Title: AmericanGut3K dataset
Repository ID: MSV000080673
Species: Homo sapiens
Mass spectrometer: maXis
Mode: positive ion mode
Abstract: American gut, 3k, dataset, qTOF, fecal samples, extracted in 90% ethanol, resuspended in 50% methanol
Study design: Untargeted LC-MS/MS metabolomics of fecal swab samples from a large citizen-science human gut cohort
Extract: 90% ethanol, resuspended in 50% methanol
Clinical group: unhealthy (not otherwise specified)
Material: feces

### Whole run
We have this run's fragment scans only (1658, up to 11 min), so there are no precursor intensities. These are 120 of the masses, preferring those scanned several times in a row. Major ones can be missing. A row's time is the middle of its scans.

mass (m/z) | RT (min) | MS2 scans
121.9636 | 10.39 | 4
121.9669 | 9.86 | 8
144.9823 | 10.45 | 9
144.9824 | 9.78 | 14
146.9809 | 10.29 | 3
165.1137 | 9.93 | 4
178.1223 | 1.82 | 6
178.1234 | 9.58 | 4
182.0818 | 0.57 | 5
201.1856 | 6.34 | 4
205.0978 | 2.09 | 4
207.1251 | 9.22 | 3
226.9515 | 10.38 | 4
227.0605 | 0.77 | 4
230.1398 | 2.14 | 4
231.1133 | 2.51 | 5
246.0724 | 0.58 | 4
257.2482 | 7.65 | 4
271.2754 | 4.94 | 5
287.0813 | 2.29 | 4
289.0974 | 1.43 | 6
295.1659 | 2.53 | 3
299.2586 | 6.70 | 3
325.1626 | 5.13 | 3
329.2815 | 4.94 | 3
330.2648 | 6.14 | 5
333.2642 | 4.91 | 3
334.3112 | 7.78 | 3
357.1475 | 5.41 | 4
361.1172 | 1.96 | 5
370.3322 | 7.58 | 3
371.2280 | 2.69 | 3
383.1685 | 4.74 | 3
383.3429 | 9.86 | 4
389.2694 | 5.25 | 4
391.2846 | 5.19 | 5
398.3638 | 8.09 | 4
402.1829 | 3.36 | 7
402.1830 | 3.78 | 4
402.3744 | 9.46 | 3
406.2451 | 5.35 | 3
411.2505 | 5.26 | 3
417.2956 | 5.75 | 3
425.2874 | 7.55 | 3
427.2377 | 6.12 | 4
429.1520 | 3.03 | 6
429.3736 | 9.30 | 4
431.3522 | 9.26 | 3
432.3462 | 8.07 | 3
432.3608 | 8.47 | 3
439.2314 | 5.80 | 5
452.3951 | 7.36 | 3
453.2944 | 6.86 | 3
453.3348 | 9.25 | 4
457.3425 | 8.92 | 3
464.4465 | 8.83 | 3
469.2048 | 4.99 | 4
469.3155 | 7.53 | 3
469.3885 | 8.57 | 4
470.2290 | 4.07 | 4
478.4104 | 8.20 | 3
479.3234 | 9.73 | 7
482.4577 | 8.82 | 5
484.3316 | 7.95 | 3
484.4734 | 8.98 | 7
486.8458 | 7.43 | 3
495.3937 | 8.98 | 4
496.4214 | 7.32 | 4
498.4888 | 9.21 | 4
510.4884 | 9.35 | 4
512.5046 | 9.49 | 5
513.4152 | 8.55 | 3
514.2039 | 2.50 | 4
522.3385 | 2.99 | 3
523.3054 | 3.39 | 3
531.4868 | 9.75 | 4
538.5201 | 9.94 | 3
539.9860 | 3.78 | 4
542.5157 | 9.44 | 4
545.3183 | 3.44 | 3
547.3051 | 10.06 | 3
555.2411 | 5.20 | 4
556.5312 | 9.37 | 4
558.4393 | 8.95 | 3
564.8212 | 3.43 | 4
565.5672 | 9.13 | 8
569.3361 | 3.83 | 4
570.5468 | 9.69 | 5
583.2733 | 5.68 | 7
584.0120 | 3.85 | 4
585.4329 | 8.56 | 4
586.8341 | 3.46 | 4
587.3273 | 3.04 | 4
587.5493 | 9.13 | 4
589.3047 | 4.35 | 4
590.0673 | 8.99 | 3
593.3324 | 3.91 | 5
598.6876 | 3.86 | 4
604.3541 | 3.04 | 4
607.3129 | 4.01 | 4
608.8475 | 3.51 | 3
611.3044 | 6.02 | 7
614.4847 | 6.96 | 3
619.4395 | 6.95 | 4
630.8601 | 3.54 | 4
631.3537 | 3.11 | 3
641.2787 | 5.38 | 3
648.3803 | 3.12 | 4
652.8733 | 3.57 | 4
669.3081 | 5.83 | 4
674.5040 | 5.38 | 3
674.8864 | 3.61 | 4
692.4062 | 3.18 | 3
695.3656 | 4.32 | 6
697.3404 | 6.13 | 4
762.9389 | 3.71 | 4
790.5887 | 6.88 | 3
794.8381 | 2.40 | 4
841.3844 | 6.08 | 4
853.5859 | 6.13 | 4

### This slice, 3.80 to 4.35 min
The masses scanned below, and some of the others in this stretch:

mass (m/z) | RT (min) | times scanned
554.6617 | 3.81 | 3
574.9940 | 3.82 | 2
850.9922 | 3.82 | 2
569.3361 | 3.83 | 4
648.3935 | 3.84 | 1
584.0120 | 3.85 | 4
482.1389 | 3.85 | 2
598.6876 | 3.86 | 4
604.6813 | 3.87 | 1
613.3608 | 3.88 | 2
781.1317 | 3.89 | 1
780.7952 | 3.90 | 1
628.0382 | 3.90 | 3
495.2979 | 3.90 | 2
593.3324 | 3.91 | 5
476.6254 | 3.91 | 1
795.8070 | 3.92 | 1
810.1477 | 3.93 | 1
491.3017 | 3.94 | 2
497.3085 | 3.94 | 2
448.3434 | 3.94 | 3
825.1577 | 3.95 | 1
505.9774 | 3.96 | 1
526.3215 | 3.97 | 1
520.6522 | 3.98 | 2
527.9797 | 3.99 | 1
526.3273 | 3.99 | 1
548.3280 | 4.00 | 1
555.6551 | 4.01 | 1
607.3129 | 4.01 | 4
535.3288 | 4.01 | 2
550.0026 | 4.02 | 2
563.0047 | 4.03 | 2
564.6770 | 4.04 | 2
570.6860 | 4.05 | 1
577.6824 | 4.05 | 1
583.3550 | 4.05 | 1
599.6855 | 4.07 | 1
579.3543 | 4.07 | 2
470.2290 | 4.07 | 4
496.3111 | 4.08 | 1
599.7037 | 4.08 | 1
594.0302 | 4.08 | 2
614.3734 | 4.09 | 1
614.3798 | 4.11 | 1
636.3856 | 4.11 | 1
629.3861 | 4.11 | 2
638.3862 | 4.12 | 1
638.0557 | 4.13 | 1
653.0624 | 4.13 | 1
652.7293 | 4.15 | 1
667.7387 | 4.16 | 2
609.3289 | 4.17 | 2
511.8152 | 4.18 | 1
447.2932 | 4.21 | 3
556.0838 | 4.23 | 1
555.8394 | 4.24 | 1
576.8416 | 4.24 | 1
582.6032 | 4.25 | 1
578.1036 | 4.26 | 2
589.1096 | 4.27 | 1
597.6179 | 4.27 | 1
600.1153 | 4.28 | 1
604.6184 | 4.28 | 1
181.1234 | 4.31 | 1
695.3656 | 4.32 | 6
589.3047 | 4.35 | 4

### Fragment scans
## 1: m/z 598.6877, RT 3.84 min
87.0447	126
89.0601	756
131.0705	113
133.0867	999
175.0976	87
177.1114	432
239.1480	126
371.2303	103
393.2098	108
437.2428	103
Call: By mass alone: 89.0601 C4H9O2+, 87.0447 C4H7O2+. Commonly read as 89.0601 (polyethylene glycol unit), though other structures fit. No confident formula. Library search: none.

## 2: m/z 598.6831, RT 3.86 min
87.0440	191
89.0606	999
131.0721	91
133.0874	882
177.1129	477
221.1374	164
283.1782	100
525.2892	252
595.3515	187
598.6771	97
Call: By mass alone: 89.0606 C4H9O2+, 87.0440 C4H7O2+. Commonly read as 89.0606 (polyethylene glycol unit), though other structures fit. No confident formula. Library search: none.

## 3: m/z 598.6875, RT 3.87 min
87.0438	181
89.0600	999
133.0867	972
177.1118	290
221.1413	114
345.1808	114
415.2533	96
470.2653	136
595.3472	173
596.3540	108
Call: By mass alone: 89.0600 C4H9O2+, 87.0438 C4H7O2+. Commonly read as 89.0600 (polyethylene glycol unit), though other structures fit. No confident formula. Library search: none.

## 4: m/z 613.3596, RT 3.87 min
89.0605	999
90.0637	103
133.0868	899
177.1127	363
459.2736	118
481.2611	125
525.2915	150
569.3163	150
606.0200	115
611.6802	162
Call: By mass alone: 89.0605 C4H9O2+. Commonly read as 89.0605 (polyethylene glycol unit), though other structures fit. No confident formula. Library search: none.

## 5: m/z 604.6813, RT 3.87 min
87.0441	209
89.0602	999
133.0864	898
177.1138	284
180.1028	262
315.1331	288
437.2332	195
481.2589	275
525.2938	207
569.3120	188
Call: By mass alone: 89.0602 C4H9O2+, 87.0441 C4H7O2+. Commonly read as 89.0602 (polyethylene glycol unit), though other structures fit. No confident formula. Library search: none.

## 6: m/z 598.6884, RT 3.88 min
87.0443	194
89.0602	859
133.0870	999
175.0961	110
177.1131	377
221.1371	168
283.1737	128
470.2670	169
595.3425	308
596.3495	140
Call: By mass alone: 89.0602 C4H9O2+, 87.0443 C4H7O2+. Commonly read as 89.0602 (polyethylene glycol unit), though other structures fit. No confident formula. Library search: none.

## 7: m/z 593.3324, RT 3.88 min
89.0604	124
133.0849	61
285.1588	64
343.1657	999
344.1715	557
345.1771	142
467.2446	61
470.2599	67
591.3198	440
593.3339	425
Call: C33H45N4O6+; most likely C33H44N4O6 as [M+H]+. No structure assigned. Estimated probability 0.84.
Fragment ions:
- 593.3339: precursor
- 467.2446: C28H35O6+
- 344.1715: C14H24N4O6+•
- 343.1657: C19H23N2O4+
Possible structures for C33H44N4O6 [M+H]+ (probability):
- CCC1=C(C)C(=O)NC1CC1=NC(=Cc2[nH]c(CC3NC(=O)C(CC)C3C)c(C)c2CCC(=O)O)C(CCC(=O)O)=C1C (in silico) (12%)
- CCC=C(C)C(Cc1[nH]c(C=C2N=C(CC3NC(=O)C(C)=C3CC)C(C)=C2CCC(=O)O)c(CCC(=O)O)c1C)NC=O (4%)
- not listed (84%)

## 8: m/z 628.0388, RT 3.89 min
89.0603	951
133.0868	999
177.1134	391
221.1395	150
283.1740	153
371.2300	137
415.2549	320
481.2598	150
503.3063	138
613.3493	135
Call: By mass alone: 89.0603 C4H9O2+. Commonly read as 89.0603 (polyethylene glycol unit), though other structures fit. No confident formula. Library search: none.

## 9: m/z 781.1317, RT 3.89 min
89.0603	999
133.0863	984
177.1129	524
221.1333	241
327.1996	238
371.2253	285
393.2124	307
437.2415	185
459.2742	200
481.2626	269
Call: By mass alone: 89.0603 C4H9O2+. Commonly read as 89.0603 (polyethylene glycol unit), though other structures fit. No confident formula. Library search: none.

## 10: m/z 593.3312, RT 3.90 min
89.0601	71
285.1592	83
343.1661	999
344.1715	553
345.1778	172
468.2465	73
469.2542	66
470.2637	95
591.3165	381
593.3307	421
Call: C33H45N4O6+; most likely C33H44N4O6 as [M+H]+. No structure assigned. Estimated probability 0.85. Class: Tetrapyrroles and derivatives.
Fragment ions:
- 593.3307: precursor
- 344.1715: C14H24N4O6+•
- 343.1661: C19H23N2O4+
Possible structures for C33H44N4O6 [M+H]+ (probability):
- CCC1=C(C)C(=O)NC1CC1=NC(=Cc2[nH]c(CC3NC(=O)C(CC)C3C)c(C)c2CCC(=O)O)C(CCC(=O)O)=C1C (in silico) (12%)
- CCC=C(C)C(Cc1[nH]c(C=C2N=C(CC3NC(=O)C(C)=C3CC)C(C)=C2CCC(=O)O)c(CCC(=O)O)c1C)NC=O (4%)
- not listed (84%)

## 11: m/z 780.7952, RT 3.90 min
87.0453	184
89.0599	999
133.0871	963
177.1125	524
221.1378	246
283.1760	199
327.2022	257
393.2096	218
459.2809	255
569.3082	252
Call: By mass alone: 89.0599 C4H9O2+. Commonly read as 89.0599 (polyethylene glycol unit), though other structures fit. No confident formula. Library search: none.

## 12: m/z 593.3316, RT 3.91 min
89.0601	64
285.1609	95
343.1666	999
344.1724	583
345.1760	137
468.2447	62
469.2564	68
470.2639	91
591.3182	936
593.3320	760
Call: C33H45N4O6+; most likely C33H44N4O6 as [M+H]+. No structure assigned.

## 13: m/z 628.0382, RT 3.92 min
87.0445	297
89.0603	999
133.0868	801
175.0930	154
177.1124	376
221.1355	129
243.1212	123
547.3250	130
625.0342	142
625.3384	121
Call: By mass alone: 89.0603 C4H9O2+, 87.0445 C4H7O2+. Commonly read as 89.0603 (polyethylene glycol unit), though other structures fit. No confident formula. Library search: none.

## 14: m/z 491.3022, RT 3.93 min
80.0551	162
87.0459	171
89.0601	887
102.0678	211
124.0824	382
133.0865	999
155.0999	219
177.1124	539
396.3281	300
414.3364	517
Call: Tentative composition C28H43O7+. This scan alone may not settle the call. Estimated probability 0.74.

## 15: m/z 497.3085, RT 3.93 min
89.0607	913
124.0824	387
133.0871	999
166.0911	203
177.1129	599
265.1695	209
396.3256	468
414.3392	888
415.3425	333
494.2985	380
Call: Tentative composition C27H45O8+. This scan alone may not settle the call. Estimated probability 0.52.

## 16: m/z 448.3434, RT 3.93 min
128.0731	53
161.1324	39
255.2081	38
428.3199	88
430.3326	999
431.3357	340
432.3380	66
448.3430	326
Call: Composition C27H46NO4+; not identified further. This scan alone may not settle the call. Estimated probability 0.92.
Fragment ions:
- 448.3430: precursor
- 430.3326: C27H44NO3+

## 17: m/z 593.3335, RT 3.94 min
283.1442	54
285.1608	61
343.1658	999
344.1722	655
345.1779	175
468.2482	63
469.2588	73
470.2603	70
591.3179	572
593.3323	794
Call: C33H45N4O6+; most likely C33H44N4O6 as [M+H]+. No structure assigned. Estimated probability 0.85. Class: Tetrapyrroles and derivatives.
Fragment ions:
- 593.3323: precursor
- 344.1722: C14H24N4O6+•
- 343.1658: C19H23N2O4+
- 285.1608: C17H21N2O2+
- 283.1442: C17H19N2O2+
Possible structures for C33H44N4O6 [M+H]+ (probability):
- CCC1=C(C)C(=O)NC1CC1=NC(=Cc2[nH]c(CC3NC(=O)C(CC)C3C)c(C)c2CCC(=O)O)C(CCC(=O)O)=C1C (in silico) (12%)
- CCC=C(C)C(Cc1[nH]c(C=C2N=C(CC3NC(=O)C(C)=C3CC)C(C)=C2CCC(=O)O)c(CCC(=O)O)c1C)NC=O (4%)
- not listed (84%)

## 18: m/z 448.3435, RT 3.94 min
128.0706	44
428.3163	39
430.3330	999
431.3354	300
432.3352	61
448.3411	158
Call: Composition C27H46NO4+; not identified further. Estimated probability 1.00. Class: Steroids and steroid derivatives.
Fragment ions:
- 448.3411: precursor
- 430.3330: C27H44NO3+
- 128.0706: C6H10NO2+

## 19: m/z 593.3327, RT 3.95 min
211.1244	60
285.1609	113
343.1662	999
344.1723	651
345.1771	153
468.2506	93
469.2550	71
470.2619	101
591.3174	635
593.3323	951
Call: C33H45N4O6+; most likely C33H44N4O6 as [M+H]+. No structure assigned. Estimated probability 0.86. Class: Tetrapyrroles and derivatives.
Fragment ions:
- 593.3323: precursor
- 468.2506: C26H34N3O5+
- 344.1723: C14H24N4O6+•
- 343.1662: C19H23N2O4+
- 285.1609: C17H21N2O2+
- 211.1244: C14H15N2+
Possible structures for C33H44N4O6 [M+H]+ (probability):
- CCC1=C(C)C(=O)NC1CC1=NC(=Cc2[nH]c(CC3NC(=O)C(CC)C3C)c(C)c2CCC(=O)O)C(CCC(=O)O)=C1C (in silico) (12%)
- CCC=C(C)C(Cc1[nH]c(C=C2N=C(CC3NC(=O)C(C)=C3CC)C(C)=C2CCC(=O)O)c(CCC(=O)O)c1C)NC=O (4%)
- not listed (84%)

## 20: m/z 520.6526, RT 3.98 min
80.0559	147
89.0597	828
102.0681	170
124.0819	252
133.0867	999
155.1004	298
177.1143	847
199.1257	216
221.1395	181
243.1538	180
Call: By mass alone: 89.0597 C4H9O2+. Commonly read as 89.0597 (polyethylene glycol unit), though other structures fit. No confident formula. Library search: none.

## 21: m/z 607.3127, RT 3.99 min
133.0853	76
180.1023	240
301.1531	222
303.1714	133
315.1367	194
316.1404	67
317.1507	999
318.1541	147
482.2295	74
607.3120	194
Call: C33H43N4O7+; most likely C33H42N4O7 as [M+H]+. No structure assigned. Estimated probability 0.95.
Fragment ions:
- 482.2295: C26H32N3O6+
- 317.1507: C17H21N2O4+
- 315.1367: C17H19N2O4+
- 303.1714: C17H23N2O3+
- 180.1023: C10H14NO2+
Possible structures for C33H42N4O7 [M+H]+ (probability):
- C=CC1=C(C)C(Cc2[nH]c(Cc3[nH]c(C=C4NC(=O)C(C)C4CC)c(C)c3CCC(=O)O)c(CC(O)C(=O)O)c2C)NC1=O (8%)
- C=CC1=C(C)C(Cc2[nH]c(Cc3[nH]c(C=C4NC(=O)C(C)C4CCO)c(C)c3CCC(=O)O)c(CCC(=O)O)c2C)NC1=O (4%)
- C=CC1=C(C)C(Cc2[nH]c(Cc3[nH]c(C=C4NC(=O)C(C)C4C(C)O)c(C)c3CCC(=O)O)c(CCC(=O)O)c2C)NC1=O (4%)
- CC=C1C(=O)NC(Cc2[nH]c(Cc3[nH]c(C=C4NC(=O)C(C)C4CC)c(C)c3CCC(=O)O)c(CCC(=O)O)c2C)C1=CO (3%)
- not listed (81%)

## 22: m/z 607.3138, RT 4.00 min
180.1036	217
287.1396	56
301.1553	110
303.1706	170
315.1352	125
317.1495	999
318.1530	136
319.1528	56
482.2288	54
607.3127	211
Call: C33H43N4O7+; most likely C33H42N4O7 as [M+H]+. No structure assigned. Estimated probability 0.95.
Fragment ions:
- 607.3127: precursor
- 482.2288: C26H32N3O6+
- 317.1495: C17H21N2O4+
- 315.1352: C17H19N2O4+
- 303.1706: C17H23N2O3+
- 301.1553: C17H21N2O3+
- 287.1396: C16H19N2O3+
- 180.1036: C10H14NO2+
Possible structures for C33H42N4O7 [M+H]+ (probability):
- C=CC1=C(C)C(Cc2[nH]c(Cc3[nH]c(C=C4NC(=O)C(C)C4CC)c(C)c3CCC(=O)O)c(CC(O)C(=O)O)c2C)NC1=O (8%)
- C=CC1=C(C)C(Cc2[nH]c(Cc3[nH]c(C=C4NC(=O)C(C)C4CCO)c(C)c3CCC(=O)O)c(CCC(=O)O)c2C)NC1=O (4%)
- C=CC1=C(C)C(Cc2[nH]c(Cc3[nH]c(C=C4NC(=O)C(C)C4C(C)O)c(C)c3CCC(=O)O)c(CCC(=O)O)c2C)NC1=O (4%)
- CC=C1C(=O)NC(Cc2[nH]c(Cc3[nH]c(C=C4NC(=O)C(C)C4CC)c(C)c3CCC(=O)O)c(CCC(=O)O)c2C)C1=CO (3%)
- not listed (81%)

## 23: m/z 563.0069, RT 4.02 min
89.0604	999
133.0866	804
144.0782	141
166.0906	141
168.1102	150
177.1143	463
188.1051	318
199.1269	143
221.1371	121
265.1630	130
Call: By mass alone: 89.0604 C4H9O2+. Commonly read as 89.0604 (polyethylene glycol unit), though other structures fit. No confident formula. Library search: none.

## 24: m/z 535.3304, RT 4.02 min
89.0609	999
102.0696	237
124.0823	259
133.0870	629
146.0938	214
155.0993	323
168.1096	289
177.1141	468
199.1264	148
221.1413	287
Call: Tentative composition C30H47O8+. This scan alone may not settle the call. Some main peaks are unassigned, so the spectrum may be mixed.

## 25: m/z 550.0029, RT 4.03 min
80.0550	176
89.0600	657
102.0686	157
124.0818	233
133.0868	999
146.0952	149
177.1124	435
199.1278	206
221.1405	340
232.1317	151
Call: By mass alone: 89.0600 C4H9O2+. Commonly read as 89.0600 (polyethylene glycol unit), though other structures fit. No confident formula. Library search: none.

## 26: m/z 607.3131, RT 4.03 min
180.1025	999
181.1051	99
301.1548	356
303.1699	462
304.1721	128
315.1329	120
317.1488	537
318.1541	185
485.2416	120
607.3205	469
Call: C33H43N4O7+; most likely C33H42N4O7 as [M+H]+. No structure assigned. Estimated probability 0.71. Class: Tetrapyrroles and derivatives.
Fragment ions:
- 607.3205: precursor
- 485.2416: C25H33N4O6+
- 317.1488: C14H23NO7+•
- 303.1699: C17H23N2O3+
- 301.1548: C17H21N2O3+
- 180.1025: C10H14NO2+

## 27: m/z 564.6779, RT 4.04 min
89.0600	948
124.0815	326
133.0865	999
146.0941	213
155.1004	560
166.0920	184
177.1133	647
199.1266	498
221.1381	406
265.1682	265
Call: By mass alone: 89.0600 C4H9O2+. Commonly read as 89.0600 (polyethylene glycol unit), though other structures fit. No confident formula. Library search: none.

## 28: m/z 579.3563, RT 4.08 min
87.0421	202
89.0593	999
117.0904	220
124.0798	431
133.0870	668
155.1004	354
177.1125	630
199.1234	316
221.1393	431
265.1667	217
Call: Tentative composition C32H51O9+. This scan alone may not settle the call.

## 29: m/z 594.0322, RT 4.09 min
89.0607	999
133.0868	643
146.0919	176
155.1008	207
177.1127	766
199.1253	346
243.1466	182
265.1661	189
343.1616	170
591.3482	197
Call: By mass alone: 89.0607 C4H9O2+. Commonly read as 89.0607 (polyethylene glycol unit), though other structures fit. No confident formula. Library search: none.

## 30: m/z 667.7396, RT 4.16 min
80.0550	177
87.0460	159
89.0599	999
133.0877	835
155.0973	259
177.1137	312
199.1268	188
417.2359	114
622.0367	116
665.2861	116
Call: By mass alone: 89.0599 C4H9O2+. Commonly read as 89.0599 (polyethylene glycol unit), though other structures fit. No confident formula. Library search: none.

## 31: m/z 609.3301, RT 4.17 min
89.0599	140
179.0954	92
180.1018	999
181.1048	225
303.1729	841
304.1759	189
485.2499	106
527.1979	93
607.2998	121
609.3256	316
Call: Tentative composition C33H45N4O7+. Estimated probability 0.61. Class: Tetrapyrroles and derivatives.
Fragment ions:
- 609.3256: precursor
- 303.1729: C17H23N2O3+
- 180.1018: C10H14NO2+

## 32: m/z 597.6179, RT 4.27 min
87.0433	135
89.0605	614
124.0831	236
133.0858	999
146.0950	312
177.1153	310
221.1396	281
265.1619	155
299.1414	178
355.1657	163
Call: By mass alone: 89.0605 C4H9O2+. Commonly read as 89.0605 (polyethylene glycol unit), though other structures fit. No confident formula. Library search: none.

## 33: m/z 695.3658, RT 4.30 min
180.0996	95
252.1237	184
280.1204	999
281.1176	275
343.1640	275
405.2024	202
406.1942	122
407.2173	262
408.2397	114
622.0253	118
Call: Formula C39H47FN8OS ([M+H]+), rings plus double bonds: 20. No structure assigned.
Fragment ions:
- 408.2397: C21H28N8O+•
- 343.1640: C20H24FN2S+
- 281.1176: C11H17N6OS+
- 280.1204: C15H14N5O+
- 252.1237: C14H19FNS+

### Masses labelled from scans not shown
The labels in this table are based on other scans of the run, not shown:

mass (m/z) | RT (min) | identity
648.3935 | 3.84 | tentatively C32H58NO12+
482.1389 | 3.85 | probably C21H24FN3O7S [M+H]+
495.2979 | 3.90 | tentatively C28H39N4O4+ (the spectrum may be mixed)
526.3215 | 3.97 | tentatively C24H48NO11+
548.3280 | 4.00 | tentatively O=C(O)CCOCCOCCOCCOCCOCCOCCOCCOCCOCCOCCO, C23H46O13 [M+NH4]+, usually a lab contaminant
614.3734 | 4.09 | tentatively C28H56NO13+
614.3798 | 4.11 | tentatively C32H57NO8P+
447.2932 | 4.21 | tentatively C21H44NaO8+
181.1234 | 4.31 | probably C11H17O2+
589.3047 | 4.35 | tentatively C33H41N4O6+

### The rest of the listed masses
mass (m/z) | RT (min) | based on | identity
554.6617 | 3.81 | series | likely an ethoxylated polymer, in a series 44.026 Da apart in neutral mass
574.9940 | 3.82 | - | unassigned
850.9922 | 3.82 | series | likely an ethoxylated polymer, in a series 44.026 Da apart in neutral mass
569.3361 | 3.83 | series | likely an ethoxylated polymer, in a series 44.026 Da apart in neutral mass
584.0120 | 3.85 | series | likely an ethoxylated polymer, in a series 44.026 Da apart in neutral mass
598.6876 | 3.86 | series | likely an ethoxylated polymer, in a series 44.026 Da apart in neutral mass
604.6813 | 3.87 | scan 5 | unassigned
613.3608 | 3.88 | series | likely an ethoxylated polymer, in a series 44.026 Da apart in neutral mass
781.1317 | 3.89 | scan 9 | unassigned
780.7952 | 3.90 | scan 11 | unassigned
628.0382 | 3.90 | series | likely an ethoxylated polymer, in a series 44.026 Da apart in neutral mass
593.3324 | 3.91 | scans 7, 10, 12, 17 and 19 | probably C33H44N4O6 [M+H]+
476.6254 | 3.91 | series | likely an ethoxylated polymer, in a series 44.026 Da apart in neutral mass
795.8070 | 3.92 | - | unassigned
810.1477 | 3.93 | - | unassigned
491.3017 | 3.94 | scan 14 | tentatively C28H43O7+, in a PEG-type series, so probably a contaminant
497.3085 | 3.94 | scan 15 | tentatively C27H45O8+
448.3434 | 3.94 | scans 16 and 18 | probably C27H46NO4+
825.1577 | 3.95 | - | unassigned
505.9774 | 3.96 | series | likely an ethoxylated polymer, in a series 44.026 Da apart in neutral mass
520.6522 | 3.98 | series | likely an ethoxylated polymer, in a series 44.026 Da apart in neutral mass
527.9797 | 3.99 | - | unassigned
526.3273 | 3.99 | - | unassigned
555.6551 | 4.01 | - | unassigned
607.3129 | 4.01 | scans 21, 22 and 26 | probably C33H42N4O7 [M+H]+
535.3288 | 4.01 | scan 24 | tentatively C30H47O8+ (the spectrum may be mixed), in a PEG-type series, so probably a contaminant
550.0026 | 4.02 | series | likely an ethoxylated polymer, in a series 44.026 Da apart in neutral mass
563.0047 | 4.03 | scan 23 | unassigned
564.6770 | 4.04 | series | likely an ethoxylated polymer, in a series 44.026 Da apart in neutral mass
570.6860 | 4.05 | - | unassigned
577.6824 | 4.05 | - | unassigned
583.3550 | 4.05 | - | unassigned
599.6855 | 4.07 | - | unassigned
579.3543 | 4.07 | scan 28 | tentatively C32H51O9+, in a PEG-type series, so probably a contaminant
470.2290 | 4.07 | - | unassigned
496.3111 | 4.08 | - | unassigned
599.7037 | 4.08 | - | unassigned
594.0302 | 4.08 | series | likely an ethoxylated polymer, in a series 44.026 Da apart in neutral mass
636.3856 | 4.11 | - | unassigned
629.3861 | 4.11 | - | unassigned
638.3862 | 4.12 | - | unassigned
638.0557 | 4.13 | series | likely an ethoxylated polymer, in a series 44.026 Da apart in neutral mass
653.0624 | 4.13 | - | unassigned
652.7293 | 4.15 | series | likely an ethoxylated polymer, in a series 44.026 Da apart in neutral mass
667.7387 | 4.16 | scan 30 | unassigned
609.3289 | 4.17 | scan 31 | tentatively C33H45N4O7+
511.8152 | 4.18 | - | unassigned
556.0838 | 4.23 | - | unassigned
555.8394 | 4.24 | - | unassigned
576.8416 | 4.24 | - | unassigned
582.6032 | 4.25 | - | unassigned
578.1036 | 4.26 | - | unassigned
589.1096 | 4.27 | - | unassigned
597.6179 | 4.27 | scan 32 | unassigned
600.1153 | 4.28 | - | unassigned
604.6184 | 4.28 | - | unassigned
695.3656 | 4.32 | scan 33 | probably C39H47FN8OS [M+H]+